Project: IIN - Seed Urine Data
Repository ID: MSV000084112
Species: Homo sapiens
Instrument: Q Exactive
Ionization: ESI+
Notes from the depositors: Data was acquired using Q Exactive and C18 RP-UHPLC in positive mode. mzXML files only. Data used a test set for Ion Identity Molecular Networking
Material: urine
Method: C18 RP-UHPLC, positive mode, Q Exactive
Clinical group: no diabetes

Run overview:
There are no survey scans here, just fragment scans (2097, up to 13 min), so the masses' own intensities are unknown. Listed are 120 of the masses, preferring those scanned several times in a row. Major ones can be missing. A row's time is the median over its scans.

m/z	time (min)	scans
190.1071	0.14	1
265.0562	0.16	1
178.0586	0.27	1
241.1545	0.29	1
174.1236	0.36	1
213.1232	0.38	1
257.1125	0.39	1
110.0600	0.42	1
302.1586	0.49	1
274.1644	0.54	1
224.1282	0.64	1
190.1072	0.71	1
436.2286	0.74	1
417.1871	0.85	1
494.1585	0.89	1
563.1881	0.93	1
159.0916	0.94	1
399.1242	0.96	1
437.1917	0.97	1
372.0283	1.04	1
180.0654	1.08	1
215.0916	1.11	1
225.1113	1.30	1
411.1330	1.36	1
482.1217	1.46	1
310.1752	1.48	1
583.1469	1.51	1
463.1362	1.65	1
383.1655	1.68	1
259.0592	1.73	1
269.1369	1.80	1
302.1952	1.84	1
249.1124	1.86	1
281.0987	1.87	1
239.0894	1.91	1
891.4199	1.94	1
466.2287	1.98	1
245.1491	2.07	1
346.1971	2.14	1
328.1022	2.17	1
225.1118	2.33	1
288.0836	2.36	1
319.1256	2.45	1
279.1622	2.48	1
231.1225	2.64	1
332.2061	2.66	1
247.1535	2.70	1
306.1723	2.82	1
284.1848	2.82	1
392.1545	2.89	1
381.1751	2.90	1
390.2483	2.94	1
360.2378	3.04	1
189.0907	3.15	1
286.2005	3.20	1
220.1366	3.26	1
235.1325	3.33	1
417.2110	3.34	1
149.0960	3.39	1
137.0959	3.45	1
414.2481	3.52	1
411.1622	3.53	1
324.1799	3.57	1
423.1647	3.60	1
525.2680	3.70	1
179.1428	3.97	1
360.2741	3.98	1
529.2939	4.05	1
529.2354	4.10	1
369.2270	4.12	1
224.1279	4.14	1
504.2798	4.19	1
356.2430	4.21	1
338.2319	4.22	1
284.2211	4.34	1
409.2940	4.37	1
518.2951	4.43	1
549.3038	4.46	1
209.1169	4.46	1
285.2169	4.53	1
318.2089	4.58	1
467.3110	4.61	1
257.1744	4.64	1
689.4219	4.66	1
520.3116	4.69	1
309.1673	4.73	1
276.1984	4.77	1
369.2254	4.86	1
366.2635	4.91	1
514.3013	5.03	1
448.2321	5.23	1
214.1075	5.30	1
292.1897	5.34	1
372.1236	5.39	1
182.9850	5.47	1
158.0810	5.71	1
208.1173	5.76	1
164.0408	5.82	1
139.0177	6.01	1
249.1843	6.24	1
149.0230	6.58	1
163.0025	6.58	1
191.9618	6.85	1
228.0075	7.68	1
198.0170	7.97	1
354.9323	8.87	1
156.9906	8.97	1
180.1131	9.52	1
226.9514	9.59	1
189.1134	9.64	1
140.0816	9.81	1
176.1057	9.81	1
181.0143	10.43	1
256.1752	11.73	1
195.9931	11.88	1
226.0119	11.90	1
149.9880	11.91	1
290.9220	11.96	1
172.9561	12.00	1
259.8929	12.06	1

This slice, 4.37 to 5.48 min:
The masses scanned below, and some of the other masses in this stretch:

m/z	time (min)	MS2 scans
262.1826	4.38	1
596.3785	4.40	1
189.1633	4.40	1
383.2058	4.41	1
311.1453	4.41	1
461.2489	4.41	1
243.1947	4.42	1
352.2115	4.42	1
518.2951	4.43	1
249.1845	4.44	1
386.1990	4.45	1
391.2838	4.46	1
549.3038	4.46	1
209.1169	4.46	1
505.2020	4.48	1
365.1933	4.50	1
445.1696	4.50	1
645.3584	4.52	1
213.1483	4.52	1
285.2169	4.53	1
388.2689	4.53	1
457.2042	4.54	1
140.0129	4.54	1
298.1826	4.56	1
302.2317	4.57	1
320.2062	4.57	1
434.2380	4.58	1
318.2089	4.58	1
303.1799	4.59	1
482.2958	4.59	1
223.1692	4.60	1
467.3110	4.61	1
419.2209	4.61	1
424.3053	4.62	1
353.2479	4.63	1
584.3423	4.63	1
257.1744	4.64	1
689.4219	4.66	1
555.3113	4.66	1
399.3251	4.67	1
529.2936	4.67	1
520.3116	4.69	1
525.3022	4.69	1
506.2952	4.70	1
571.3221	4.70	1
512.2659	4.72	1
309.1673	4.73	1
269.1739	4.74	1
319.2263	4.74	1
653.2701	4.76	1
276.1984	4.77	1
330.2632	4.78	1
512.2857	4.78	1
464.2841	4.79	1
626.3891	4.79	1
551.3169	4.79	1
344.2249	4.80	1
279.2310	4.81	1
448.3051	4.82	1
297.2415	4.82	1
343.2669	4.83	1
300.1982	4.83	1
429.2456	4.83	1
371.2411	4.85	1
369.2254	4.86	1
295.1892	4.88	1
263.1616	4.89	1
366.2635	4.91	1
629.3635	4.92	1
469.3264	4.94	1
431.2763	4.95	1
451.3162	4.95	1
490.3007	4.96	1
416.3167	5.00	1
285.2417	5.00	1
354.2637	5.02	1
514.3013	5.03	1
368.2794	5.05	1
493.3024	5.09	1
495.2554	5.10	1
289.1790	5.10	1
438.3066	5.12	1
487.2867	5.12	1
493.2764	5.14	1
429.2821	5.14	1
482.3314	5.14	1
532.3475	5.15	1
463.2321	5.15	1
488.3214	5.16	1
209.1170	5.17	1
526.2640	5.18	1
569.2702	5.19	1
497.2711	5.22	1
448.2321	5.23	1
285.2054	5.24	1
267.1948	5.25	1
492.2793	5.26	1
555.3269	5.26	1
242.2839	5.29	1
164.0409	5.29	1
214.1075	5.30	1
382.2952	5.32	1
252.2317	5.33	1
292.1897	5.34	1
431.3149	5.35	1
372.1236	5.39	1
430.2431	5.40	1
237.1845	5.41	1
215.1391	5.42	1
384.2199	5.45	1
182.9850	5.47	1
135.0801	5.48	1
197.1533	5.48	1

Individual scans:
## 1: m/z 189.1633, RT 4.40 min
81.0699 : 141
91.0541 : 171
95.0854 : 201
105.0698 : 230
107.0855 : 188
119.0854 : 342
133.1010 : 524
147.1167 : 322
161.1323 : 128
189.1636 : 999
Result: Ion formula C14H21+; adduct and structure open. May be an in-source fragment.
Annotated peaks:
189.1636 = precursor
161.1323 = C12H17+ (loss of C2H4)
147.1167 = C11H15+ (loss of C3H6)
133.1010 = C10H13+ (loss of C4H8)
119.0854 = C9H11+ (loss of C5H10)
107.0855 = C8H11+ (loss of C6H10)
105.0698 = C8H9+ (loss of C6H12)
95.0854 = C7H11+ (loss of C7H10)
91.0541 = C7H7+ (loss of C7H14)
81.0699 = C6H9+

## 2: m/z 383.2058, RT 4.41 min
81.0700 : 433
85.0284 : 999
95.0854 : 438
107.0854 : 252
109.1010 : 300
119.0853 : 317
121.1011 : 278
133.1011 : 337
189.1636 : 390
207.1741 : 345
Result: Best ion formula, uncertain: C20H31O7+.
Annotated peaks:
207.1741 = C14H23O+
189.1636 = C14H21+
133.1011 = C10H13+
121.1011 = C9H13+
119.0853 = C9H11+
109.1010 = C8H13+
107.0854 = C8H11+
95.0854 = C7H11+
85.0284 = C4H5O2+
81.0700 = C6H9+

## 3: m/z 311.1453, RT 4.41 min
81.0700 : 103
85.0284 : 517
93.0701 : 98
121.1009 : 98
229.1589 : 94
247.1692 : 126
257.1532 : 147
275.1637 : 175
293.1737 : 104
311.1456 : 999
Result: Best ion formula, uncertain: C14H24NaO6+. The call may need more than this one scan.
Structure candidates for C14H24O6 [M+Na]+, most likely first:
3,10-dihydroxy-4,9-dimethyldodec-6-enedioic acid, CC(CC=CCC(C)C(O)CC(=O)O)C(O)CC(=O)O, p=0.12
other, p=0.88
Annotated peaks:
311.1456 = precursor
121.1009 = C9H13+
93.0701 = C7H9+
85.0284 = C4H5O2+
81.0700 = C6H9+

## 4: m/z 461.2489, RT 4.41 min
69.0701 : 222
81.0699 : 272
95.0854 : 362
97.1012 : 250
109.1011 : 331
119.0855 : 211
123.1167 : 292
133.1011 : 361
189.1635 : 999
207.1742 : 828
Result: Fragments with one fitting formula: 133.1011 C10H13+, 123.1167 C9H15+, 119.0855 C9H11+, 109.1011 C8H13+, 97.1012 C7H13+, 95.0854 C7H11+, 81.0699 C6H9+, 69.0701 C5H9+. Tentative formulas, best first: C21H37N2O9+, score 0.47.

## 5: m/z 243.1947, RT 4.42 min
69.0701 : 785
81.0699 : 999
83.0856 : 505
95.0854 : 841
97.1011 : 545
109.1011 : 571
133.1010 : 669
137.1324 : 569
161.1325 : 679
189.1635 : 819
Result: Level 3: related to the [M+H]+ ion of 12-Hydroxy lauric acid, O=C(O)CCCCCCCCCCCO, with +C2H2 (+26.0157 Da). Ion C14H27O3+, neutral C14H26O3. The scaffold is a hypothesis.
Annotated peaks:
189.1635 = C14H21+ (loss of 3 H2O)
161.1325 = C12H17+
137.1324 = C10H17+
133.1010 = C10H13+
109.1011 = C8H13+
97.1011 = C7H13+
95.0854 = C7H11+
83.0856 = C6H11+
81.0699 = C6H9+
69.0701 = C5H9+

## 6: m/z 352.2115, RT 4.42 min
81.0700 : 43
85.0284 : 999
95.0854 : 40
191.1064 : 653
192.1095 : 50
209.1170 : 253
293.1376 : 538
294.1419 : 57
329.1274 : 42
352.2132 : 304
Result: Ion formula C19H30NO5+; adduct and structure open.
Annotated peaks:
352.2132 = precursor
293.1376 = C16H21O5+ (loss of C3H9N)
209.1170 = C12H17O3+
191.1064 = C12H15O2+
95.0854 = C7H11+
85.0284 = C4H5O2+
81.0700 = C6H9+

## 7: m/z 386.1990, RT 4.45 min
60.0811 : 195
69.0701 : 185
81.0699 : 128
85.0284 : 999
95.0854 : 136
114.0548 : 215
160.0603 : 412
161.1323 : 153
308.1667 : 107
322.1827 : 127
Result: Best ion formula, uncertain: C19H32NO5S+.
Annotated peaks:
322.1827 = C18H28NO2S+ (loss of CH2O2 + H2O)
308.1667 = C17H26NO2S+ (loss of C2H6O3)
161.1323 = C12H17+
160.0603 = C6H10NO4+
114.0548 = C5H8NO2+
95.0854 = C7H11+
85.0284 = C4H5O2+
81.0699 = C6H9+
69.0701 = C5H9+
60.0811 = C3H10N+

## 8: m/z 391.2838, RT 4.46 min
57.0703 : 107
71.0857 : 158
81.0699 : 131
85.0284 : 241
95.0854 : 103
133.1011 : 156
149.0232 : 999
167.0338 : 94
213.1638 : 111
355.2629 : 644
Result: Ion formula C24H39O4+; adduct and structure open. Class: Steroids and steroid derivatives.
Annotated peaks:
355.2629 = C24H35O2+ (loss of 2 H2O)
213.1638 = C16H21+
167.0338 = C8H7O4+
149.0232 = C8H5O3+
133.1011 = C10H13+
95.0854 = C7H11+
85.0284 = C4H5O2+
81.0699 = C6H9+
71.0857 = C5H11+
57.0703 = C4H9+

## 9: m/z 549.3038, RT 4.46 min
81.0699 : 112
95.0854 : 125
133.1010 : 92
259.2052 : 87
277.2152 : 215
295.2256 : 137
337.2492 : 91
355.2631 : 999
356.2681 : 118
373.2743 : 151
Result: Ion formula C30H45O9+; adduct and structure open. Class: Steroids and steroid derivatives.
Annotated peaks:
373.2743 = C24H37O3+
355.2631 = C24H35O2+
295.2256 = C18H31O3+
277.2152 = C18H29O2+
259.2052 = C18H27O+
133.1010 = C10H13+
95.0854 = C7H11+
81.0699 = C6H9+

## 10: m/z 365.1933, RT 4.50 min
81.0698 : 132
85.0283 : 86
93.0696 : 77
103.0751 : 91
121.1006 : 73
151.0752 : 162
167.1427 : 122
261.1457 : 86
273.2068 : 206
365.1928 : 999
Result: Ion C18H30NaO6+, likely [M+Na]+ of C18H30O6; structure open.
Annotated peaks:
365.1928 = precursor
273.2068 = C15H29O4+ (loss of C3HNaO2)
261.1457 = C14H22NaO3+
167.1427 = C11H19O+
151.0752 = C9H11O2+
121.1006 = C9H13+
103.0751 = C5H11O2+
93.0696 = C7H9+
85.0283 = C4H5O2+
81.0698 = C6H9+

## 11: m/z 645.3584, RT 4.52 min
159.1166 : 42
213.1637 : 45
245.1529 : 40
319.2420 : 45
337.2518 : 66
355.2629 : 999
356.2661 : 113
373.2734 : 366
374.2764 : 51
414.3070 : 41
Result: Tentative formulas, best first: C31H53N2O12+, score 0.12.

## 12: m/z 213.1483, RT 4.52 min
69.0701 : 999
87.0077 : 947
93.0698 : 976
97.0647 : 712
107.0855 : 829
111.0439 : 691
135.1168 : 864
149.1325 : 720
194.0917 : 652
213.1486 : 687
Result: The ion is best explained as C12H21O3+.
Annotated peaks:
213.1486 = precursor
149.1325 = C11H17+ (loss of CH2O2 + H2O)
135.1168 = C10H15+ (loss of C2H6O3)
111.0439 = C6H7O2+
107.0855 = C8H11+
97.0647 = C6H9O+
93.0698 = C7H9+
87.0077 = C3H3O3+
69.0701 = C5H9+

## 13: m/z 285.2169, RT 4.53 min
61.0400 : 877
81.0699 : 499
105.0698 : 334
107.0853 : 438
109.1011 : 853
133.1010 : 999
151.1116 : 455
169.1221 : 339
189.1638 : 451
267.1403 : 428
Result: Tentative formulas, best first: C15H29N2O3+, score 0.68. The first would be C15H28N2O3 as [M+H]+. Assuming C15H29N2O3+: assigned product ions: 189.1638 C14H21+, 169.1221 C10H17O2+, 151.1116 C10H15O+, 133.1010 C10H13+, 109.1011 C8H13+, 107.0853 C8H11+, 105.0698 C8H9+, 81.0699 C6H9+.

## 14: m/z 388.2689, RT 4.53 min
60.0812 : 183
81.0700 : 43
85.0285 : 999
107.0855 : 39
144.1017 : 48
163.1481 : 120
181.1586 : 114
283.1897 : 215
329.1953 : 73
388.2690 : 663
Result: acylcarnitine; CAR 13:1;O2; C20H37NO6; [M+H]+. Only the carbons, unsaturation and extra oxygens of the chain are known.
Annotated peaks:
388.2690 = precursor
329.1953 = C17H29O6+ (loss of C3H9N)
283.1897 = C16H27O4+
181.1586 = C12H21O+
163.1481 = C12H19+
144.1017 = C7H14NO2+
85.0285 = C4H5O2+
81.0700 = C6H9+
60.0812 = C3H10N+

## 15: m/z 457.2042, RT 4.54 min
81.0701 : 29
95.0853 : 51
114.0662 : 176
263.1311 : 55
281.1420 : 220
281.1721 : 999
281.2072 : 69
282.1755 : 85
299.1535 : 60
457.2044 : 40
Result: Ion C20H34NaO10+, likely [M+Na]+ of C20H34O10; structure open. Class: Fatty Acyls. Another ion of the same compound would help confirm this.
Annotated peaks:
457.2044 = precursor
281.2072 = C15H30NaO3+
281.1721 = C14H26NaO4+
95.0853 = C7H11+

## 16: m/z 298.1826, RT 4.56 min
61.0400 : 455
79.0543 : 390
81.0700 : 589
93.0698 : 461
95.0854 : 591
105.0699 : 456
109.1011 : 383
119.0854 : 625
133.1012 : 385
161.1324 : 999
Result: Best ion formula, uncertain: C16H28NO2S+. Another ion of the same compound would help confirm this.
Annotated peaks:
161.1324 = C12H17+
133.1012 = C10H13+
119.0854 = C9H11+
109.1011 = C8H13+
105.0699 = C8H9+
95.0854 = C7H11+
93.0698 = C7H9+
81.0700 = C6H9+
79.0543 = C6H7+

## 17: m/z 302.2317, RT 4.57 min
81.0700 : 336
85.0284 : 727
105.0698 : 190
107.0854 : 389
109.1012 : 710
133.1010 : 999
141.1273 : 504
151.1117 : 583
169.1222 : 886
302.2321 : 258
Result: Best ion formula, uncertain: C16H32NO4+.
Annotated peaks:
302.2321 = precursor
169.1222 = C10H17O2+
151.1117 = C10H15O+
141.1273 = C9H17O+
133.1010 = C10H13+
109.1012 = C8H13+
107.0854 = C8H11+
105.0698 = C8H9+
85.0284 = C4H5O2+
81.0700 = C6H9+

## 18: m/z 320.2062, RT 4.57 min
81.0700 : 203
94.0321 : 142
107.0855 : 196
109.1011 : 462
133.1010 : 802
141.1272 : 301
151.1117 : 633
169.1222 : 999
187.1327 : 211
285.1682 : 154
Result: Ion formula C15H30NO6+; adduct and structure open.
Annotated peaks:
285.1682 = C15H25O5+ (loss of H2O + NH3)
187.1327 = C10H19O3+
169.1222 = C10H17O2+
151.1117 = C10H15O+
141.1272 = C9H17O+
133.1010 = C10H13+
109.1011 = C8H13+
107.0855 = C8H11+
81.0700 = C6H9+

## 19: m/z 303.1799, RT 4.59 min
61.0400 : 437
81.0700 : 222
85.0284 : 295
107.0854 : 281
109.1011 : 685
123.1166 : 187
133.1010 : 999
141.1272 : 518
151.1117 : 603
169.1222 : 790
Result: Ion C15H27O6+, likely [M+H]+ of C15H26O6; structure open.
Annotated peaks:
169.1222 = C10H17O2+
151.1117 = C10H15O+
141.1272 = C9H17O+
133.1010 = C10H13+
123.1166 = C9H15+
109.1011 = C8H13+
107.0854 = C8H11+
85.0284 = C4H5O2+
81.0700 = C6H9+

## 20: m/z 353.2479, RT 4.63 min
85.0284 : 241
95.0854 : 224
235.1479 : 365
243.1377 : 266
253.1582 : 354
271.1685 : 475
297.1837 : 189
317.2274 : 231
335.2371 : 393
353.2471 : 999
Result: Ion formula C24H33O2+; adduct and structure open. Class: Steroids and steroid derivatives.
Annotated peaks:
353.2471 = precursor
335.2371 = C24H31O+ (loss of H2O)
317.2274 = C24H29+ (loss of 2 H2O)
297.1837 = C20H25O2+ (loss of C4H8)
271.1685 = C18H23O2+ (loss of C6H10)
253.1582 = C18H21O+
243.1377 = C16H19O2+
235.1479 = C18H19+
95.0854 = C7H11+
85.0284 = C4H5O2+

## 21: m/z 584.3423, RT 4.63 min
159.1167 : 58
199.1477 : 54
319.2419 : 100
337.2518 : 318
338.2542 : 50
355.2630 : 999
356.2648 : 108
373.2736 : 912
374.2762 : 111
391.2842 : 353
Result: Ion C30H50NO10+, likely [M+NH4]+ of C30H46O10; structure open. Class: Steroids and steroid derivatives.
Annotated peaks:
391.2842 = C24H39O4+
373.2736 = C24H37O3+
355.2630 = C24H35O2+
319.2419 = C24H31+
199.1477 = C15H19+
159.1167 = C12H15+

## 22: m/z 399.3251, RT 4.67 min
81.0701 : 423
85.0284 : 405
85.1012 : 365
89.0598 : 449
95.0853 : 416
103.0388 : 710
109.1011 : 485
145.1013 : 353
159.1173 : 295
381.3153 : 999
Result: Ion formula C27H43O2+; adduct and structure open.
Annotated peaks:
381.3153 = C27H41O+ (loss of H2O)
159.1173 = C12H15+
145.1013 = C11H13+
109.1011 = C8H13+
95.0853 = C7H11+
85.1012 = C6H13+
85.0284 = C4H5O2+
81.0701 = C6H9+

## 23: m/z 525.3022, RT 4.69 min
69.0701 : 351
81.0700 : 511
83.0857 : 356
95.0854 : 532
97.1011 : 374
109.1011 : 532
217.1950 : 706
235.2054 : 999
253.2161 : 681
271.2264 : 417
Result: Tentative formulas, best first: C32H45O4S+, score 0.75; C26H46NaO9+, score 0.11. Assuming C32H45O4S+: assigned ions: 271.2264 C16H31O3+, 253.2161 C16H29O2+, 235.2054 C16H27O+, 217.1950 C16H25+, 109.1011 C8H13+, 97.1011 C7H13+, 95.0854 C7H11+, 83.0857 C6H11+, 81.0700 C6H9+, 69.0701 C5H9+.

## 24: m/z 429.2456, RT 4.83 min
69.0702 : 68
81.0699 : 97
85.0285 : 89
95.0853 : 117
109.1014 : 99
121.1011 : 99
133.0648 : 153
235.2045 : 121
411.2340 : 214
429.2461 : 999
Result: Neutral losses: H2O to 411.2340. Fragments with one fitting formula: 121.1011 C9H13+, 109.1014 C8H13+, 95.0853 C7H11+, 85.0285 C4H5O2+, 81.0699 C6H9+, 69.0702 C5H9+. Tentative formulas, best first: C26H37O3S+, score 0.33; C17H37N2O10+, score 0.09.

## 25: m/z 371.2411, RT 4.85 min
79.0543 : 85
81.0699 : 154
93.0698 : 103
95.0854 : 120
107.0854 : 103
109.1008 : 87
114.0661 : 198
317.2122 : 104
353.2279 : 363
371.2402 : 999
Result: Fragments with one fitting formula: 114.0661 C4H8N3O+, 109.1008 C8H13+, 107.0854 C8H11+, 95.0854 C7H11+, 93.0698 C7H9+, 81.0699 C6H9+, 79.0543 C6H7+.

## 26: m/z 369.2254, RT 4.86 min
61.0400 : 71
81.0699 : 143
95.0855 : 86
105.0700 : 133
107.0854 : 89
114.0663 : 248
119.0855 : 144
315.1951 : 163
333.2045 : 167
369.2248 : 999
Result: Best ion formula, uncertain: C20H33O6+. This scan alone may not settle the call.
Annotated peaks:
369.2248 = precursor
333.2045 = C20H29O4+ (loss of 2 H2O)
315.1951 = C20H27O3+ (loss of 3 H2O)
119.0855 = C9H11+
107.0854 = C8H11+
105.0700 = C8H9+
95.0855 = C7H11+
81.0699 = C6H9+

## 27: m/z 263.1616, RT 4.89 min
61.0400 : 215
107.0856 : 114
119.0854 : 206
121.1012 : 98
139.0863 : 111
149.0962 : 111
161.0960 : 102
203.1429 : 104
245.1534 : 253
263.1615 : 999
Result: Fragments with one fitting formula: 121.1012 C9H13+, 107.0856 C8H11+.

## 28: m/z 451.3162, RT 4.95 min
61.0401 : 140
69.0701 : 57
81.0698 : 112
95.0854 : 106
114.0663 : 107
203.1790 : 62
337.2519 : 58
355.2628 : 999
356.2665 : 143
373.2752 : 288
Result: Tentative formulas, best first: C25H43N2O5+, score 0.76. Assuming C25H43N2O5+: fragment formulas: 373.2752 C24H37O3+, 355.2628 C24H35O2+, 337.2519 C24H33O+, 203.1790 C15H23+, 95.0854 C7H11+, 81.0698 C6H9+, 69.0701 C5H9+.

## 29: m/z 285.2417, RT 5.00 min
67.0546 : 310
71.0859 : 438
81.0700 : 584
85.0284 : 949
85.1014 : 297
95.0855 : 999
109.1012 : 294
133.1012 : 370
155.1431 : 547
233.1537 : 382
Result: Fragments with one fitting formula: 155.1431 C10H19O+, 109.1012 C8H13+, 95.0855 C7H11+, 85.1014 C6H13+, 85.0284 C4H5O2+, 81.0700 C6H9+, 71.0859 C5H11+, 67.0546 C5H7+.

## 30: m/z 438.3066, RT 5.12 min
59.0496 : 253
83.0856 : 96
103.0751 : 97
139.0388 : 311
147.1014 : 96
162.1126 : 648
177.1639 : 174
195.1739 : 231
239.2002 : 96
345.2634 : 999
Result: Best ion formula, uncertain: C21H44NO8+. The call may need more than this one scan.
Annotated peaks:
345.2634 = C19H37O5+ (loss of C2H7NO3)
239.2002 = C15H27O2+
195.1739 = C13H23O+
177.1639 = C13H21+
162.1126 = C7H16NO3+
147.1014 = C7H15O3+
139.0388 = C7H7O3+
103.0751 = C5H11O2+
83.0856 = C6H11+
59.0496 = C3H7O+

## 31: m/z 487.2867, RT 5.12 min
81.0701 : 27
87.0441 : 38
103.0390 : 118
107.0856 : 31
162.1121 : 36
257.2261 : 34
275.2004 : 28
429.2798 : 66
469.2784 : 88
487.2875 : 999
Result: Fragments with one fitting formula: 107.0856 C8H11+, 103.0390 C4H7O3+, 87.0441 C4H7O2+, 81.0701 C6H9+.

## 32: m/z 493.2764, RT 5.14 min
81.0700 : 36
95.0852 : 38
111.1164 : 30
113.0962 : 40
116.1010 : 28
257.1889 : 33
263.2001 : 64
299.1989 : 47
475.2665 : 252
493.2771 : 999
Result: Best ion formula, uncertain: C25H42NaO8+.
Annotated peaks:
493.2771 = precursor
475.2665 = C25H40NaO7+ (loss of H2O)
299.1989 = C18H28NaO2+
263.2001 = C17H27O2+
257.1889 = C18H25O+
113.0962 = C7H13O+
111.1164 = C8H15+
95.0852 = C7H11+
81.0700 = C6H9+

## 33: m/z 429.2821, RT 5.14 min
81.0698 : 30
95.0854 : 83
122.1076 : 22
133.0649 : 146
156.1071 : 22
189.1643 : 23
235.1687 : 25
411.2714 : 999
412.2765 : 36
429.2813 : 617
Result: Neutral losses: H2O to 411.2714. Tentative formulas, best first: C27H41O2S+, score 0.78. Assuming C27H41O2S+: fragments: 411.2714 C27H39OS+, 133.0649 C9H9O+, 95.0854 C7H11+.

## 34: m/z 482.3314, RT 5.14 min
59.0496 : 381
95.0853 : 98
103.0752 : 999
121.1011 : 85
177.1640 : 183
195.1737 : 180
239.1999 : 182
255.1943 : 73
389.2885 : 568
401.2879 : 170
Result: Tentative formulas, best first: C23H48NO9+, score 0.69; C27H48NO4S+, score 0.14. The first would be C23H44O9 as [M+NH4]+. Assuming C23H48NO9+: fragment formulas: 401.2879 C22H41O6+, 389.2885 C21H41O6+, 255.1943 C15H27O3+, 239.1999 C15H27O2+, 195.1737 C13H23O+, 177.1640 C13H21+, 121.1011 C9H13+, 103.0752 C5H11O2+, 95.0853 C7H11+, 59.0496 C3H7O+.

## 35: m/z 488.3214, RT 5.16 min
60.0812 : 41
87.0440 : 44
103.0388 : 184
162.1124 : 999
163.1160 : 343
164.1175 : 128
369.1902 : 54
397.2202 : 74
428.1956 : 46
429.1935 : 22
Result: Best ion formula, uncertain: C25H46NO8+. This scan alone may not settle the call.
Annotated peaks:
162.1124 = C7H16NO3+
103.0388 = C4H7O3+
87.0440 = C4H7O2+

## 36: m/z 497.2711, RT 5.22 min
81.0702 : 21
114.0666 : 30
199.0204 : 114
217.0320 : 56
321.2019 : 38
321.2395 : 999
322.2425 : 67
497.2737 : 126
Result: Ion C24H42NaO9+, likely [M+Na]+ of C24H42O9; structure open.
Annotated peaks:
497.2737 = precursor
321.2395 = C18H34NaO3+
217.0320 = C6H10NaO7+
199.0204 = C6H8NaO6+

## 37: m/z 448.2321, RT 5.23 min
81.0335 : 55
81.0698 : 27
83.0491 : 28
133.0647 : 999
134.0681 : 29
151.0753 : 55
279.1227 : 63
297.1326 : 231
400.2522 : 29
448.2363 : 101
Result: Ion C24H34NO7+, likely [M+NH4]+ of C24H30O7; structure open. Class: Benzene and substituted derivatives.
Annotated peaks:
448.2363 = precursor
297.1326 = C15H21O6+
279.1227 = C15H19O5+
151.0753 = C9H11O2+
133.0647 = C9H9O+
81.0335 = C5H5O+

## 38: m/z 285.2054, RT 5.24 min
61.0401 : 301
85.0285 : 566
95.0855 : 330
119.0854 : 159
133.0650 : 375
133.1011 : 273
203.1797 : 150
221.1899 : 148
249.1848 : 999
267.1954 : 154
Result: Ion C16H29O4+, likely [M+H]+ of C16H28O4; structure open.
Annotated peaks:
267.1954 = C16H27O3+ (loss of H2O)
249.1848 = C16H25O2+ (loss of 2 H2O)
221.1899 = C15H25O+ (loss of CH2O2 + H2O)
203.1797 = C15H23+
133.1011 = C10H13+
133.0650 = C9H9O+
119.0854 = C9H11+
95.0855 = C7H11+
85.0285 = C4H5O2+

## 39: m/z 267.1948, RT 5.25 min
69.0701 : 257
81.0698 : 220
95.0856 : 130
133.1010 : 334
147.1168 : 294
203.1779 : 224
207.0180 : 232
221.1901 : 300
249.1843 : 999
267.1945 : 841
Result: Appears at about the same time as scan 38, and the two masses fit one molecule, C16H28O4, as [M+H]+ there and [M+H-H2O]+ here. So this ion is probably C16H27O3+.
Annotated peaks:
267.1945 = precursor
249.1843 = C16H25O2+ (loss of H2O)
221.1901 = C15H25O+ (loss of CH2O2)
147.1168 = C11H15+
133.1010 = C10H13+
95.0856 = C7H11+
81.0698 = C6H9+
69.0701 = C5H9+

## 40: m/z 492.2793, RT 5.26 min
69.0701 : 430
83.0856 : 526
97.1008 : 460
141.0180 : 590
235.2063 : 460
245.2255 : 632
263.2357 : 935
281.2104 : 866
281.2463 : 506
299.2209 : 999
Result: Ion C23H42NO10+, likely [M+NH4]+ of C23H38O10; structure open.
Annotated peaks:
299.2209 = C17H31O4+
281.2463 = C18H33O2+
281.2104 = C17H29O3+
263.2357 = C18H31O+
245.2255 = C18H29+
235.2063 = C16H27O+
141.0180 = C6H5O4+
97.1008 = C7H13+
83.0856 = C6H11+
69.0701 = C5H9+

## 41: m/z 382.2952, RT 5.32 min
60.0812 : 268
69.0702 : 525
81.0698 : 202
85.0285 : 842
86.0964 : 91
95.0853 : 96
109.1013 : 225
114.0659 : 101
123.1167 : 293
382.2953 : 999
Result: Ion formula C22H40NO4+; adduct and structure open.
Annotated peaks:
382.2953 = precursor
123.1167 = C9H15+
109.1013 = C8H13+
95.0853 = C7H11+
86.0964 = C5H12N+
85.0285 = C4H5O2+
81.0698 = C6H9+
69.0702 = C5H9+
60.0812 = C3H10N+

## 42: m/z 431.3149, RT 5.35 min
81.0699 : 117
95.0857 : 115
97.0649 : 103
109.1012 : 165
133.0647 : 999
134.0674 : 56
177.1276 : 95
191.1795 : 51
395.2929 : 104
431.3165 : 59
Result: Ion formula C27H43O4+; adduct and structure open.
Annotated peaks:
431.3165 = precursor
395.2929 = C27H39O2+ (loss of 2 H2O)
191.1795 = C14H23+
177.1276 = C12H17O+
133.0647 = C9H9O+
109.1012 = C8H13+
97.0649 = C6H9O+
95.0857 = C7H11+
81.0699 = C6H9+

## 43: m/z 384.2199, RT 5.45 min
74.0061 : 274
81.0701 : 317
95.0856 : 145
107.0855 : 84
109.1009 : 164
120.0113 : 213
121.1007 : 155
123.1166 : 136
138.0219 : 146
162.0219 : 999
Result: Ion C20H34NO4S+, likely [M+H]+ of C20H33NO4S; structure open.
Annotated peaks:
162.0219 = C5H8NO3S+
138.0219 = C3H8NO3S+
123.1166 = C9H15+
121.1007 = C9H13+
120.0113 = C3H6NO2S+
109.1009 = C8H13+
107.0855 = C8H11+
95.0856 = C7H11+
81.0701 = C6H9+
74.0061 = C2H4NS+

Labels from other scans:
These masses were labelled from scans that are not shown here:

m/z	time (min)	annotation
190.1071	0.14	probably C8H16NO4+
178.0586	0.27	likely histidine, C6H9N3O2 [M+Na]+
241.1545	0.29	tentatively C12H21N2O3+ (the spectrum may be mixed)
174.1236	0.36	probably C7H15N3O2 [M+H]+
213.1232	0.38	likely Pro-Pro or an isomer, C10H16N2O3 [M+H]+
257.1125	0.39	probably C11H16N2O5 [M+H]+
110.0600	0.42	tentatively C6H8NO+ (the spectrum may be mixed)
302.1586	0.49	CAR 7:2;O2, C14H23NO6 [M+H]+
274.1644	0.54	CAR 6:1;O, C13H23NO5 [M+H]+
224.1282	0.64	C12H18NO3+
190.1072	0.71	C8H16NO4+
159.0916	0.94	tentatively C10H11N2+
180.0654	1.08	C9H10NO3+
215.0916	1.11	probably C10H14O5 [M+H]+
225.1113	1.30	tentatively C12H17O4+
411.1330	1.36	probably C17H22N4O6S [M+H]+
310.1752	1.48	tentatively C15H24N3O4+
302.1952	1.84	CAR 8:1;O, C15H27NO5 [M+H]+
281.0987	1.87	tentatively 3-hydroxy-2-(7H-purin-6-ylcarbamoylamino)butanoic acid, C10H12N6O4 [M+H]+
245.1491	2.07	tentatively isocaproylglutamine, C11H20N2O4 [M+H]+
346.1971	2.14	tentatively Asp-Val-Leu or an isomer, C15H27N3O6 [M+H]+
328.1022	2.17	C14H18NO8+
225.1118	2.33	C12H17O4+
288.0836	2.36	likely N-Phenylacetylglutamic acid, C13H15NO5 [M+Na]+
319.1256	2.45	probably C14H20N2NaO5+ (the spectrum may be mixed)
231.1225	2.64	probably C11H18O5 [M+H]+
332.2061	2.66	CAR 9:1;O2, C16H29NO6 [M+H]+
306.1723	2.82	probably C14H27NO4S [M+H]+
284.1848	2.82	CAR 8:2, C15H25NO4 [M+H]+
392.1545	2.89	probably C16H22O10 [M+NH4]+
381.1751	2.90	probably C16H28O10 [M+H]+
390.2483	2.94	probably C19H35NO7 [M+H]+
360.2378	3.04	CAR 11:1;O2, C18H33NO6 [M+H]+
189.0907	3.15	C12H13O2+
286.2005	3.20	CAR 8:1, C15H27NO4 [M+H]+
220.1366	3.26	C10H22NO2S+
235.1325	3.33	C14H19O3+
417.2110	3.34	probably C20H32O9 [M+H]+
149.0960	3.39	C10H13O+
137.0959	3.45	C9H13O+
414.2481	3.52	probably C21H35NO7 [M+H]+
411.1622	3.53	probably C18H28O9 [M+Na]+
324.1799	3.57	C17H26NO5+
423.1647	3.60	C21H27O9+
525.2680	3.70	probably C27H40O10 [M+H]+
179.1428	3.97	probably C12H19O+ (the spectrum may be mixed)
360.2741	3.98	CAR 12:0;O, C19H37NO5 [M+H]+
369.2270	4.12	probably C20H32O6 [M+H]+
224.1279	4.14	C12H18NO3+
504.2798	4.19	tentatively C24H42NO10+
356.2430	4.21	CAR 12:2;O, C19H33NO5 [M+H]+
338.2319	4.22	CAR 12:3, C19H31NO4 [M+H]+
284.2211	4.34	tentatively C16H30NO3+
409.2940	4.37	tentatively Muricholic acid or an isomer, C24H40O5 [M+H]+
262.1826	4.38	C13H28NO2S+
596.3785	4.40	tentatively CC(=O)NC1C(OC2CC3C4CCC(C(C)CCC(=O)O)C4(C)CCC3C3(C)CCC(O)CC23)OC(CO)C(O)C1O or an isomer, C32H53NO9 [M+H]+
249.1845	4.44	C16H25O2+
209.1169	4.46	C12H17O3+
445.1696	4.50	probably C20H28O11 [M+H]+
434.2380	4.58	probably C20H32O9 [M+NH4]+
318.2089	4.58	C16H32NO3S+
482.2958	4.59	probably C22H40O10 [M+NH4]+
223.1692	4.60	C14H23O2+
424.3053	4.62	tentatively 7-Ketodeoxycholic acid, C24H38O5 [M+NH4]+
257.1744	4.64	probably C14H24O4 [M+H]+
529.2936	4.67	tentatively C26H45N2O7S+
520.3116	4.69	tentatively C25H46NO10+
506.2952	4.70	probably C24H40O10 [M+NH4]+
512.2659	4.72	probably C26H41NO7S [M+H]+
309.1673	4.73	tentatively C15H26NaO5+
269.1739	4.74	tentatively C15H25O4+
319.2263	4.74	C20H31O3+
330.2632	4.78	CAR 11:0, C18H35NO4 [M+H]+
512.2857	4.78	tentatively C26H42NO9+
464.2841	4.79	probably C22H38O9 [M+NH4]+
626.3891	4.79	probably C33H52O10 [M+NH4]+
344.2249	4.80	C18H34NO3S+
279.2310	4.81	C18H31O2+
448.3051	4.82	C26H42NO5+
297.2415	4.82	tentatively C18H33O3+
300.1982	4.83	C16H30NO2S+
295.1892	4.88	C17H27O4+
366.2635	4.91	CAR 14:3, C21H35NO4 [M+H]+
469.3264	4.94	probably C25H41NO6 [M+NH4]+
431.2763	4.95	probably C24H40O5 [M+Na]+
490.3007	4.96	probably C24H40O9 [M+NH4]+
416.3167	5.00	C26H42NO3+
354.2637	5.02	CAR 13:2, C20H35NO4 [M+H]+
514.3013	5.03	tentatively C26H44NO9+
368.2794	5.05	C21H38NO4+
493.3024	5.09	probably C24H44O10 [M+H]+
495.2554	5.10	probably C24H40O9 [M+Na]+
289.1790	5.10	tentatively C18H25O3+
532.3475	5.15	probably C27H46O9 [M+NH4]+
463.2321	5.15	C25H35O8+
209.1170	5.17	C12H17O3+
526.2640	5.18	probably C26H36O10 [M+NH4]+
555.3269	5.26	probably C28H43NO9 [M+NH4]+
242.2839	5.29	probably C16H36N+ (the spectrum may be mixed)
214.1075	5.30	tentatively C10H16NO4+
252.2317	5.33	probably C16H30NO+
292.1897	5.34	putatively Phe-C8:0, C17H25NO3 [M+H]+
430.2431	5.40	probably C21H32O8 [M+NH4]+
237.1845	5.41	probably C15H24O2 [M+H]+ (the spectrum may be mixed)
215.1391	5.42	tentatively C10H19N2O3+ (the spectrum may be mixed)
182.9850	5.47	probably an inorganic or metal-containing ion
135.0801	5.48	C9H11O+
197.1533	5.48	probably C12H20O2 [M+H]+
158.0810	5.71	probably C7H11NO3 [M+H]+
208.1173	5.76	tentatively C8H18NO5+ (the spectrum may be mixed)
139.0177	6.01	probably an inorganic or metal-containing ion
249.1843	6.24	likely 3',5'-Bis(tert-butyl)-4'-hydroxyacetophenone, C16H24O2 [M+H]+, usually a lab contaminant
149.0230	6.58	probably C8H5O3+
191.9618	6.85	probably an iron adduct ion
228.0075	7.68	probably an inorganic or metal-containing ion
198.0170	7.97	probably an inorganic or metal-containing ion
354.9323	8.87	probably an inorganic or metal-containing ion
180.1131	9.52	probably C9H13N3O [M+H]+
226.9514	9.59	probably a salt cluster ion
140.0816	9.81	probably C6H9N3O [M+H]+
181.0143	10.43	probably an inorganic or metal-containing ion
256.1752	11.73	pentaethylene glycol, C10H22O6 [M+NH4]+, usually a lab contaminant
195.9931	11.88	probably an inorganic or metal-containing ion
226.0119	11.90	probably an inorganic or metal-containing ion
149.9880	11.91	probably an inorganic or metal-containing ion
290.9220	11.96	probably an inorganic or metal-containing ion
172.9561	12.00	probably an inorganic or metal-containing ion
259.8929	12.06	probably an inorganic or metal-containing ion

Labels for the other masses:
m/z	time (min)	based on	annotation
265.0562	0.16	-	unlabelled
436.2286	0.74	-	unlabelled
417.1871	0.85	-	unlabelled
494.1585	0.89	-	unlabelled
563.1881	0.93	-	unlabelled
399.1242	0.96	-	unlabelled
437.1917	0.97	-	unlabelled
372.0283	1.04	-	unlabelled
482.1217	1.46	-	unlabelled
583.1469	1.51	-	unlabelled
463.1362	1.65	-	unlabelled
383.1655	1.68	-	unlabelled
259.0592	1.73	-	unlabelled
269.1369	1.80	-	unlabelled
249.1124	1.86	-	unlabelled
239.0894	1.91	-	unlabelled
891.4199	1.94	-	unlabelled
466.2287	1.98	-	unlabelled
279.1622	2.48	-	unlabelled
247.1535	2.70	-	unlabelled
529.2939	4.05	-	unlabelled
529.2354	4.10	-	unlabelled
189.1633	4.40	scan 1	C14H21+
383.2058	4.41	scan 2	tentatively C20H31O7+
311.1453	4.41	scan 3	tentatively C14H24NaO6+
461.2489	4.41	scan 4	unlabelled
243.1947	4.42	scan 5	probably C14H26O3 [M+H]+
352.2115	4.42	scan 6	C19H30NO5+
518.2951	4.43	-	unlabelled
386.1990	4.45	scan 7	tentatively C19H32NO5S+
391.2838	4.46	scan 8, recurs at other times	C24H39O4+ (perhaps background, or a peak's tail)
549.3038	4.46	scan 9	C30H45O9+
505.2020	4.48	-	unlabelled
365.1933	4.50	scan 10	probably C18H30O6 [M+Na]+
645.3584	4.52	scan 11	unlabelled
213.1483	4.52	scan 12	C12H21O3+
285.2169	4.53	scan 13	unlabelled
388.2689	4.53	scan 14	CAR 13:1;O2, C20H37NO6 [M+H]+
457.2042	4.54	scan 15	probably C20H34O10 [M+Na]+
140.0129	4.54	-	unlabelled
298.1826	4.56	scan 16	tentatively C16H28NO2S+
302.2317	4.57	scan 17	tentatively C16H32NO4+
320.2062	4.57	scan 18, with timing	probably [M+NH4]+ of the molecule that gives 303.1799 (C15H26O6)
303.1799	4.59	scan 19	probably C15H26O6 [M+H]+
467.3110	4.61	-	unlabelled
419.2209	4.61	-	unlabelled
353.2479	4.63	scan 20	C24H33O2+
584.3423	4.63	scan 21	probably C30H46O10 [M+NH4]+
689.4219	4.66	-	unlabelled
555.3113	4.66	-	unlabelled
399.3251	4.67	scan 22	C27H43O2+
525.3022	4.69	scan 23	unlabelled
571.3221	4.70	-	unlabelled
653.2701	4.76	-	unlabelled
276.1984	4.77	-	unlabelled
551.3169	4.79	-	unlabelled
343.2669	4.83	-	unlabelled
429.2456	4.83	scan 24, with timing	probably [M+H-H2O]+ of the molecule that gives 464.2841 (C22H38O9)
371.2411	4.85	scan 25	unlabelled
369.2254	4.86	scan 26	tentatively C20H33O6+
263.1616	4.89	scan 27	unlabelled
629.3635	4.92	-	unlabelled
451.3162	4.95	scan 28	unlabelled
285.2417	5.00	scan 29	unlabelled
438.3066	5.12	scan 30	tentatively C21H44NO8+
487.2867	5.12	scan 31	unlabelled
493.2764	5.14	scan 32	tentatively C25H42NaO8+
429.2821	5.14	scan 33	unlabelled
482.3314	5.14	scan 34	unlabelled
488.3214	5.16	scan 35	tentatively C25H46NO8+
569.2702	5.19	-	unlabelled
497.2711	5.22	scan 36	probably C24H42O9 [M+Na]+
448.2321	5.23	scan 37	probably C24H30O7 [M+NH4]+
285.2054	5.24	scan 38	probably C16H28O4 [M+H]+
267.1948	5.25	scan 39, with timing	probably [M+H-H2O]+ of the molecule that gives 285.2054 (C16H28O4)
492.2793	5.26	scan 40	probably C23H38O10 [M+NH4]+
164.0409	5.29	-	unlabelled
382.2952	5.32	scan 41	C22H40NO4+
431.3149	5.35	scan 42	C27H43O4+
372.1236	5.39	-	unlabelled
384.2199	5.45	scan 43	probably C20H33NO4S [M+H]+
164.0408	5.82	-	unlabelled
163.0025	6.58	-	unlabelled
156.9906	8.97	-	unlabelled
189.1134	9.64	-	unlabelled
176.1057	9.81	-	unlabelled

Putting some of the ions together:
- At 4.59 min, 2 masses probably come from one molecule, C15H26O6: 303.1799 [M+H]+ and 320.2062 [M+NH4]+.
- At 4.79 min, 2 masses probably come from one molecule, C22H38O9: 464.2841 [M+NH4]+ and 429.2456 [M+H-H2O]+.
- At 5.24 min, 2 masses probably come from one molecule, C16H28O4: 285.2054 [M+H]+ and 267.1948 [M+H-H2O]+.